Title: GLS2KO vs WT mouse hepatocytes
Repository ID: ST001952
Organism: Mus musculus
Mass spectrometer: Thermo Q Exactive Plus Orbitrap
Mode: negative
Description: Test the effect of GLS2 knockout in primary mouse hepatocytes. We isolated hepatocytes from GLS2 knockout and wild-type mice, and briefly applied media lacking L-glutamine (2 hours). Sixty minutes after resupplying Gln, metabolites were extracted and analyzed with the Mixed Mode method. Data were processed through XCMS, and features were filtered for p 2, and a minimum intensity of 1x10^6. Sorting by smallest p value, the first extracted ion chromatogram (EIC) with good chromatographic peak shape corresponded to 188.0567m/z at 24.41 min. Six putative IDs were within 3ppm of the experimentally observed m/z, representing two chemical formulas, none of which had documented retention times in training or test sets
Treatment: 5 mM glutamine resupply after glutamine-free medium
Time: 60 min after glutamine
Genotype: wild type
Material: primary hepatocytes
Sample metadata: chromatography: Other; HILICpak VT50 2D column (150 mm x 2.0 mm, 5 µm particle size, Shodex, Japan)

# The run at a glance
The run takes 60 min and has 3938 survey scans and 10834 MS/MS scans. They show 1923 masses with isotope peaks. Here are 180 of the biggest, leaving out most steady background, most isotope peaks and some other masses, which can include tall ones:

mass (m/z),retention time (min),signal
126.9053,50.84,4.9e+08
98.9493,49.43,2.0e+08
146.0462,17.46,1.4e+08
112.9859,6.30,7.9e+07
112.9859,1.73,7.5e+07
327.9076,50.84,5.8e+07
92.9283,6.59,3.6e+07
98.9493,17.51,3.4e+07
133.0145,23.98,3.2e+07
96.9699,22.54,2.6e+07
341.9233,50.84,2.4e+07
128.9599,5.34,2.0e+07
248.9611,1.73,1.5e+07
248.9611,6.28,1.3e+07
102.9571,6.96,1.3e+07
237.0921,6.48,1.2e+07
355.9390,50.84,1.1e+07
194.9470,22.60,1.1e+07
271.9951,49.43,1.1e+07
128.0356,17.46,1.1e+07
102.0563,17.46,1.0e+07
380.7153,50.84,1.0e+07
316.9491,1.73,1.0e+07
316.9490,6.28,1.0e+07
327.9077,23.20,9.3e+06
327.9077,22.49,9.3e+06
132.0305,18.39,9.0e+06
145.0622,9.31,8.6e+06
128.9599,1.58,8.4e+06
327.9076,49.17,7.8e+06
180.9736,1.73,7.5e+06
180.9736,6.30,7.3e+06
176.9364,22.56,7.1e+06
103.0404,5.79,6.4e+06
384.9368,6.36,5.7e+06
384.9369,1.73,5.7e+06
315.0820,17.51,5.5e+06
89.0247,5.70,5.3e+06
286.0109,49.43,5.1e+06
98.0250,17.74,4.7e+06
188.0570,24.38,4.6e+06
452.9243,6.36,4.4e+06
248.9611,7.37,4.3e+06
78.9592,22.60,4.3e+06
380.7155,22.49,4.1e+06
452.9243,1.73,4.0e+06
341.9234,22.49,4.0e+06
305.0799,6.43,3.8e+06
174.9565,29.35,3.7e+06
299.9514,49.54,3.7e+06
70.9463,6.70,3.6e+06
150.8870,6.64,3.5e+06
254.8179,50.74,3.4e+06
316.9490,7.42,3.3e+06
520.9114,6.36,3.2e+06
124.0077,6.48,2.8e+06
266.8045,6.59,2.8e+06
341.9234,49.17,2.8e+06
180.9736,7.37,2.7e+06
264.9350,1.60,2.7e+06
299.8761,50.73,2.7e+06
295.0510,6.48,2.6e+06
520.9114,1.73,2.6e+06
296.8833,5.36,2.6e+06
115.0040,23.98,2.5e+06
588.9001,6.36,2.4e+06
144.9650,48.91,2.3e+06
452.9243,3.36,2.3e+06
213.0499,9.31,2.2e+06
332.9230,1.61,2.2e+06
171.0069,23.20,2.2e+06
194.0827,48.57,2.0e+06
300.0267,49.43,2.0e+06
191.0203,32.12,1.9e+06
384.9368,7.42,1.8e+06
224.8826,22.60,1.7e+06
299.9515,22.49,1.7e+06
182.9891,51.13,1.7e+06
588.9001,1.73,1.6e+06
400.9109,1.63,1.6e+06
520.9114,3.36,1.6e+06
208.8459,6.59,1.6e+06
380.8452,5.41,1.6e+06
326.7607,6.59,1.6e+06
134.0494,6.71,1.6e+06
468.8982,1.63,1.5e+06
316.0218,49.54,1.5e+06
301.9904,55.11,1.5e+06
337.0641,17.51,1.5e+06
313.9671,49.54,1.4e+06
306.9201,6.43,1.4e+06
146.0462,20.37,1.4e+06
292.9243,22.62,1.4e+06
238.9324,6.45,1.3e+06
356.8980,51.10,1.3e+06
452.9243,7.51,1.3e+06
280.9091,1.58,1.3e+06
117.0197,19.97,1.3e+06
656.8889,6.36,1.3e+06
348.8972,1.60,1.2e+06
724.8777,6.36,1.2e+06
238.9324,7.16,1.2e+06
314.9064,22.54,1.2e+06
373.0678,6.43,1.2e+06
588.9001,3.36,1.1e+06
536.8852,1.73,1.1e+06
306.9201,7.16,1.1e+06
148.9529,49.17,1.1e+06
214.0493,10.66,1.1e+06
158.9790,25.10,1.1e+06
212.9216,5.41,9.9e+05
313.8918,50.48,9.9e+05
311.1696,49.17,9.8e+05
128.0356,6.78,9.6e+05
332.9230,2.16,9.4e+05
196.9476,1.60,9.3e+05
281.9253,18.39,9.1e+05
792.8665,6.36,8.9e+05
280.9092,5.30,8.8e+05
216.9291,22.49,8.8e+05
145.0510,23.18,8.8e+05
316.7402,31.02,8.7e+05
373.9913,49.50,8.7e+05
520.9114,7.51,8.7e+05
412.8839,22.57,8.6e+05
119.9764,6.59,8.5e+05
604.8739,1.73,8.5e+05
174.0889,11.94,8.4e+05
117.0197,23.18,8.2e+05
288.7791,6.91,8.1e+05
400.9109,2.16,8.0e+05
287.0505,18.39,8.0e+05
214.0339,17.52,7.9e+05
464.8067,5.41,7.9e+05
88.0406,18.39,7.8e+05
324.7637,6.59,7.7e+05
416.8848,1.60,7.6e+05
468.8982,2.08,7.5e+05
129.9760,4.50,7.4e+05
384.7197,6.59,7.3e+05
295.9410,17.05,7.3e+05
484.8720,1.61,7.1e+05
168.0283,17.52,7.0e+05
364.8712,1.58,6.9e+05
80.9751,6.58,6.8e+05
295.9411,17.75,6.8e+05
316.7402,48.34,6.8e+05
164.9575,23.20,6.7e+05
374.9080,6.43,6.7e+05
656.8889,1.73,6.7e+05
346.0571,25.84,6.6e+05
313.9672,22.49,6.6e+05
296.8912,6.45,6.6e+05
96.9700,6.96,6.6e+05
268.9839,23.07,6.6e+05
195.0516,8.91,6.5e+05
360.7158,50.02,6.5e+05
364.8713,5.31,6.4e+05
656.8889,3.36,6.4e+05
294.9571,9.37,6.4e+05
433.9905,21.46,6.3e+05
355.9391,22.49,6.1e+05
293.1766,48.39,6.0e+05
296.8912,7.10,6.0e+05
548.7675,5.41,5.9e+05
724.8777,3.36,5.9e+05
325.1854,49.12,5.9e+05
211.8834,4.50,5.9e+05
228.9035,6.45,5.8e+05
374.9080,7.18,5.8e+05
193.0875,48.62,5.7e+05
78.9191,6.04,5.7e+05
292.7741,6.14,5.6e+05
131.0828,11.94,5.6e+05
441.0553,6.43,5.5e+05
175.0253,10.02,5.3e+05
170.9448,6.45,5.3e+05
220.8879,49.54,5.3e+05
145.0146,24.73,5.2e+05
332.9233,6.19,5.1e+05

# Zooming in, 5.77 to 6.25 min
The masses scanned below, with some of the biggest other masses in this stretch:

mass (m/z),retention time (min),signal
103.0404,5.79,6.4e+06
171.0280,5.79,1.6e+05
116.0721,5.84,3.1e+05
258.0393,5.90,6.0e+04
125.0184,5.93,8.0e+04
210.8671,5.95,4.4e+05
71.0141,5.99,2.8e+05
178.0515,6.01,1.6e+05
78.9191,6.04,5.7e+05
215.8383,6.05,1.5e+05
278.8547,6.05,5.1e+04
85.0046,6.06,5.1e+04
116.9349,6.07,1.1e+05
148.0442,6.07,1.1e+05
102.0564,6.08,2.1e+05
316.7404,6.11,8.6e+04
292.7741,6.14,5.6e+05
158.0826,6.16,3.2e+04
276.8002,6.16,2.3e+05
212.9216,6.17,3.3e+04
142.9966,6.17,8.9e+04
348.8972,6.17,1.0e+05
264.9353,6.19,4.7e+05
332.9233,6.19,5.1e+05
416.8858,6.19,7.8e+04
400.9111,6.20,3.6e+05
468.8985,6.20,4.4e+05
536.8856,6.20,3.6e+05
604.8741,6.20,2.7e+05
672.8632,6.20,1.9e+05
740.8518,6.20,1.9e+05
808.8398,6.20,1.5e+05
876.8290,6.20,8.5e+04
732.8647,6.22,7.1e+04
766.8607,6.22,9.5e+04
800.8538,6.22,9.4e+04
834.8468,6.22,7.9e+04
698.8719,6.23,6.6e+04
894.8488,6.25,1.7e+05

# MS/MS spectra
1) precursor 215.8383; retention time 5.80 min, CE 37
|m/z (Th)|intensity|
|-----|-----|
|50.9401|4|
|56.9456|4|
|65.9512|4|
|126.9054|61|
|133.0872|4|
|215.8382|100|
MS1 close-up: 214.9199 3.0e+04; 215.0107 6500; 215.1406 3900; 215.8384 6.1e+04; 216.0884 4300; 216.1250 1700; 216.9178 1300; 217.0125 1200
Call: Likely inorganic or metal-containing ion. Estimated probability 0.65.

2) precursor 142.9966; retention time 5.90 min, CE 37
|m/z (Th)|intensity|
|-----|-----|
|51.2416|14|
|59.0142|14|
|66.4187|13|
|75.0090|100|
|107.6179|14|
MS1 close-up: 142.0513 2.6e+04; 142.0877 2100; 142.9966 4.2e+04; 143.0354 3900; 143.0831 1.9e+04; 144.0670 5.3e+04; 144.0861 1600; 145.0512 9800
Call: [M-H+HCOONa]- of C2H4O3; best candidate, uncertain: Glycolic acid, O=C(O)CO. Another ion of the same compound would help confirm this. Estimated probability 0.65.
Peaks:
75.0090: C2H3O3- (CHNaO2 lost)
59.0142: C2H3O2- (CHNaO3 lost)

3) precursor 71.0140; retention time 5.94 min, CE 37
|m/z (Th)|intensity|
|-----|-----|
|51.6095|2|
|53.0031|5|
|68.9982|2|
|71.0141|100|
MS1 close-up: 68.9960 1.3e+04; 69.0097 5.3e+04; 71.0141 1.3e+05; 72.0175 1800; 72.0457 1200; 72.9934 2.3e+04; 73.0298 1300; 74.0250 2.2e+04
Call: Ion C3H3O2-, likely [M-H]- of C3H4O2; structure open. Estimated probability 0.99.
Peaks:
71.0141: C3H3O2- precursor
53.0031: C3HO- (H2O lost)
Structure candidates for C3H4O2 [M-H]-, most likely first:
Acrylic acid, C=CC(=O)O 0.43
Malondialdehyde, O=CCC=O 0.11
2-Hydroxyprop-2-enal, C=C(O)C=O 0.09
cycloprop-2-ene-1,2-diol, OC1=CC1O 0.07
3-methylideneoxiran-2-ol, C=C1OC1O 0.05
something else 0.25

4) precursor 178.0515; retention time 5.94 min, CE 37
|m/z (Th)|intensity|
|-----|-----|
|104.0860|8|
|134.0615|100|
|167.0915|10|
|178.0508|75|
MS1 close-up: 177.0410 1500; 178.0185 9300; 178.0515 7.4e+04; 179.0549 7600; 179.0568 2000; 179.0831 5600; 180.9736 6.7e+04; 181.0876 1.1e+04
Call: Ion C9H8NO3-, likely [M-H]- of C9H9NO3; structure open. Estimated probability 0.98.
Peaks:
178.0508: C9H8NO3- precursor
134.0615: C8H8NO- (CO2 lost)

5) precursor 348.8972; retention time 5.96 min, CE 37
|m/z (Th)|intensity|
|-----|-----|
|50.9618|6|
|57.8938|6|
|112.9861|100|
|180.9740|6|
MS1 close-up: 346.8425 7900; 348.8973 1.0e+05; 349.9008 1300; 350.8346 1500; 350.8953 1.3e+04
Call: Likely inorganic or metal-containing ion. Estimated probability 0.65.

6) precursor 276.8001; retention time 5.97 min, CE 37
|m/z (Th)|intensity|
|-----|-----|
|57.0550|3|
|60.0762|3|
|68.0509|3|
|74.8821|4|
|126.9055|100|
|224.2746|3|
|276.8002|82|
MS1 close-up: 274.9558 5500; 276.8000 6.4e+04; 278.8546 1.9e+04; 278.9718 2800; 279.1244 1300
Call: Likely inorganic or metal-containing ion. Estimated probability 0.65.

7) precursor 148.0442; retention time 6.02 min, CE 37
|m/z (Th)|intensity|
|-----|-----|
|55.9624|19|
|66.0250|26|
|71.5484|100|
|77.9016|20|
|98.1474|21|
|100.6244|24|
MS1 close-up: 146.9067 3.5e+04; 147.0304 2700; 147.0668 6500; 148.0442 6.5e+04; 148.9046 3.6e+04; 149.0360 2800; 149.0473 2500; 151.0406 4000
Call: Best ion formula, uncertain: C5H10NO2S-. Some main peaks are unassigned, so the spectrum may be mixed.

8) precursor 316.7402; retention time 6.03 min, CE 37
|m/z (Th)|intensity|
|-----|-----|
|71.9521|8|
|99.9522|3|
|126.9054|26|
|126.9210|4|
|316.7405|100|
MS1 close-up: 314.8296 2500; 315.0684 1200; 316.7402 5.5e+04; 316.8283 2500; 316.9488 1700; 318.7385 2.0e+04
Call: Likely inorganic or metal-containing ion. Estimated probability 0.65.

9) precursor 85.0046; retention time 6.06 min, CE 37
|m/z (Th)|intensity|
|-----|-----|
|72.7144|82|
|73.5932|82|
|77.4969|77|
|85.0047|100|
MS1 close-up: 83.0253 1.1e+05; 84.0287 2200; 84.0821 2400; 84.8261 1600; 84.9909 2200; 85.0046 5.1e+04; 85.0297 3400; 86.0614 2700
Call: The ion is C2HN2O2-. A better scan would help confirm this. Some main peaks are unassigned, so the spectrum may be mixed.

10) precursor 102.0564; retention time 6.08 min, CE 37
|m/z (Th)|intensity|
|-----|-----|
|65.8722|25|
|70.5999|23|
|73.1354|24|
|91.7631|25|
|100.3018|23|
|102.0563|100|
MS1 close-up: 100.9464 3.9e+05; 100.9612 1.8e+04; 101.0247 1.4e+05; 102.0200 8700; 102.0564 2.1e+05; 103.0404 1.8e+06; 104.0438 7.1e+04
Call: The ion is C4H8NO2-. May be an in-source fragment. Some main peaks are unassigned, so the spectrum may be mixed.

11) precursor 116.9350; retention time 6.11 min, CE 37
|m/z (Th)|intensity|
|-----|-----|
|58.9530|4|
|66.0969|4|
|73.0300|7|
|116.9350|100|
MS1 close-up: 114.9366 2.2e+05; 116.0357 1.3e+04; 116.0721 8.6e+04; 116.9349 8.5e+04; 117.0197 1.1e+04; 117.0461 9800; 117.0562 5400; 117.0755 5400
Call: Best ion formula, uncertain: C3H2Br-.

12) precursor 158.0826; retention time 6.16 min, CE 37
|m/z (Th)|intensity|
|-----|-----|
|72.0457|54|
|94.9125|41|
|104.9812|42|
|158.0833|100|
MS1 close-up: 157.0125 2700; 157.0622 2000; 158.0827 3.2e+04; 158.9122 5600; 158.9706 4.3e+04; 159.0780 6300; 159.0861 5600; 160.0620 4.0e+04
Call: Ion C7H12NO3-, likely [M-H]- of C7H13NO3; structure open.

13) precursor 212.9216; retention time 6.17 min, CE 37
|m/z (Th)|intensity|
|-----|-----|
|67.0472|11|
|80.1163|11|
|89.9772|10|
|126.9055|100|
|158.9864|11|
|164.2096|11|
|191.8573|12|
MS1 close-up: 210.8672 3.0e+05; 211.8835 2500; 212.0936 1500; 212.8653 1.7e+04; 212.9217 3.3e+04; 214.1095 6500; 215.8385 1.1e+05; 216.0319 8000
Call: Likely inorganic or metal-containing ion. Estimated probability 0.65.

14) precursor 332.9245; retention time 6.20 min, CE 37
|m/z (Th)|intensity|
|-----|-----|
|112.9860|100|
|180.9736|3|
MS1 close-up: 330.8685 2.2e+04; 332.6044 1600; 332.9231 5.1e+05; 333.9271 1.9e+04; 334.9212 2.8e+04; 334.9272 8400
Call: Likely inorganic or metal-containing ion. Estimated probability 0.65.

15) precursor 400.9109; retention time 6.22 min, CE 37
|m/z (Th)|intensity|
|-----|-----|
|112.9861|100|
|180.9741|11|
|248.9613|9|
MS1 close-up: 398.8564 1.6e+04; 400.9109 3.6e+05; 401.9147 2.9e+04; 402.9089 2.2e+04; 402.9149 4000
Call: Reads as salt cluster ion (C6O6F9NaK-). Estimated probability 0.94.

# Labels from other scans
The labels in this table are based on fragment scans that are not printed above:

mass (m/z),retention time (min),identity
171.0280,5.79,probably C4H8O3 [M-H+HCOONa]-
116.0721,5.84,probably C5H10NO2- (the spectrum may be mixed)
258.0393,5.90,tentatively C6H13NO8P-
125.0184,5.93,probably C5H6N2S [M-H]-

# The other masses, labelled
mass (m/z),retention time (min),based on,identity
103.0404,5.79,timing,probably [M-H]- of the molecule that gives 171.0280 (C4H8O3)
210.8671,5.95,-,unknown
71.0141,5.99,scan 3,probably C3H4O2 [M-H]-
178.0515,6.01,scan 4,probably C9H9NO3 [M-H]-
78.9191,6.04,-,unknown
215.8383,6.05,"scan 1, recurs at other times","probably an inorganic or metal-containing ion (perhaps background, or a peak's tail)"
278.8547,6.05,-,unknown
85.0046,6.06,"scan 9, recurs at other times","probably C2HN2O2- (the spectrum may be mixed) (perhaps background, or a peak's tail)"
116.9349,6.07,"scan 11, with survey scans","probably an isotope peak of 114.9366, and not the ion that its scan alone suggests"
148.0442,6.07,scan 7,tentatively C5H10NO2S- (the spectrum may be mixed)
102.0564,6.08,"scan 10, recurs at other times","probably C4H8NO2- (the spectrum may be mixed) (perhaps background, or a peak's tail)"
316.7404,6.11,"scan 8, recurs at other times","probably an inorganic or metal-containing ion (perhaps background, or a peak's tail)"
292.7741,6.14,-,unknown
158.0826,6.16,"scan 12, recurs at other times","probably C7H13NO3 [M-H]- (perhaps background, or a peak's tail)"
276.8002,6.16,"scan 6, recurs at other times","probably an inorganic or metal-containing ion (perhaps background, or a peak's tail)"
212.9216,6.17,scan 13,probably an inorganic or metal-containing ion
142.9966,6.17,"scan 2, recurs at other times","tentatively Glycolic acid, C2H4O3 [M-H+HCOONa]- (perhaps background, or a peak's tail)"
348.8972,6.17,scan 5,probably an inorganic or metal-containing ion
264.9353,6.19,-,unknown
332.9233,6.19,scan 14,probably an inorganic or metal-containing ion
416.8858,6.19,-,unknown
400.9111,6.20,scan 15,probably a salt cluster ion
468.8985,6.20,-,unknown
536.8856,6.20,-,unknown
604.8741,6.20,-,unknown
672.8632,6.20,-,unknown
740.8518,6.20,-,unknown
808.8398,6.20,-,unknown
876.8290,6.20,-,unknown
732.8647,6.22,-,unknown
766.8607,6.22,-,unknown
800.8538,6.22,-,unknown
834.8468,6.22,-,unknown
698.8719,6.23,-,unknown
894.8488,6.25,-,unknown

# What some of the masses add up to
- At 5.79 min, 2 masses probably come from one molecule, C4H8O3: 171.0280 [M-H+HCOONa]- and 103.0404 [M-H]-.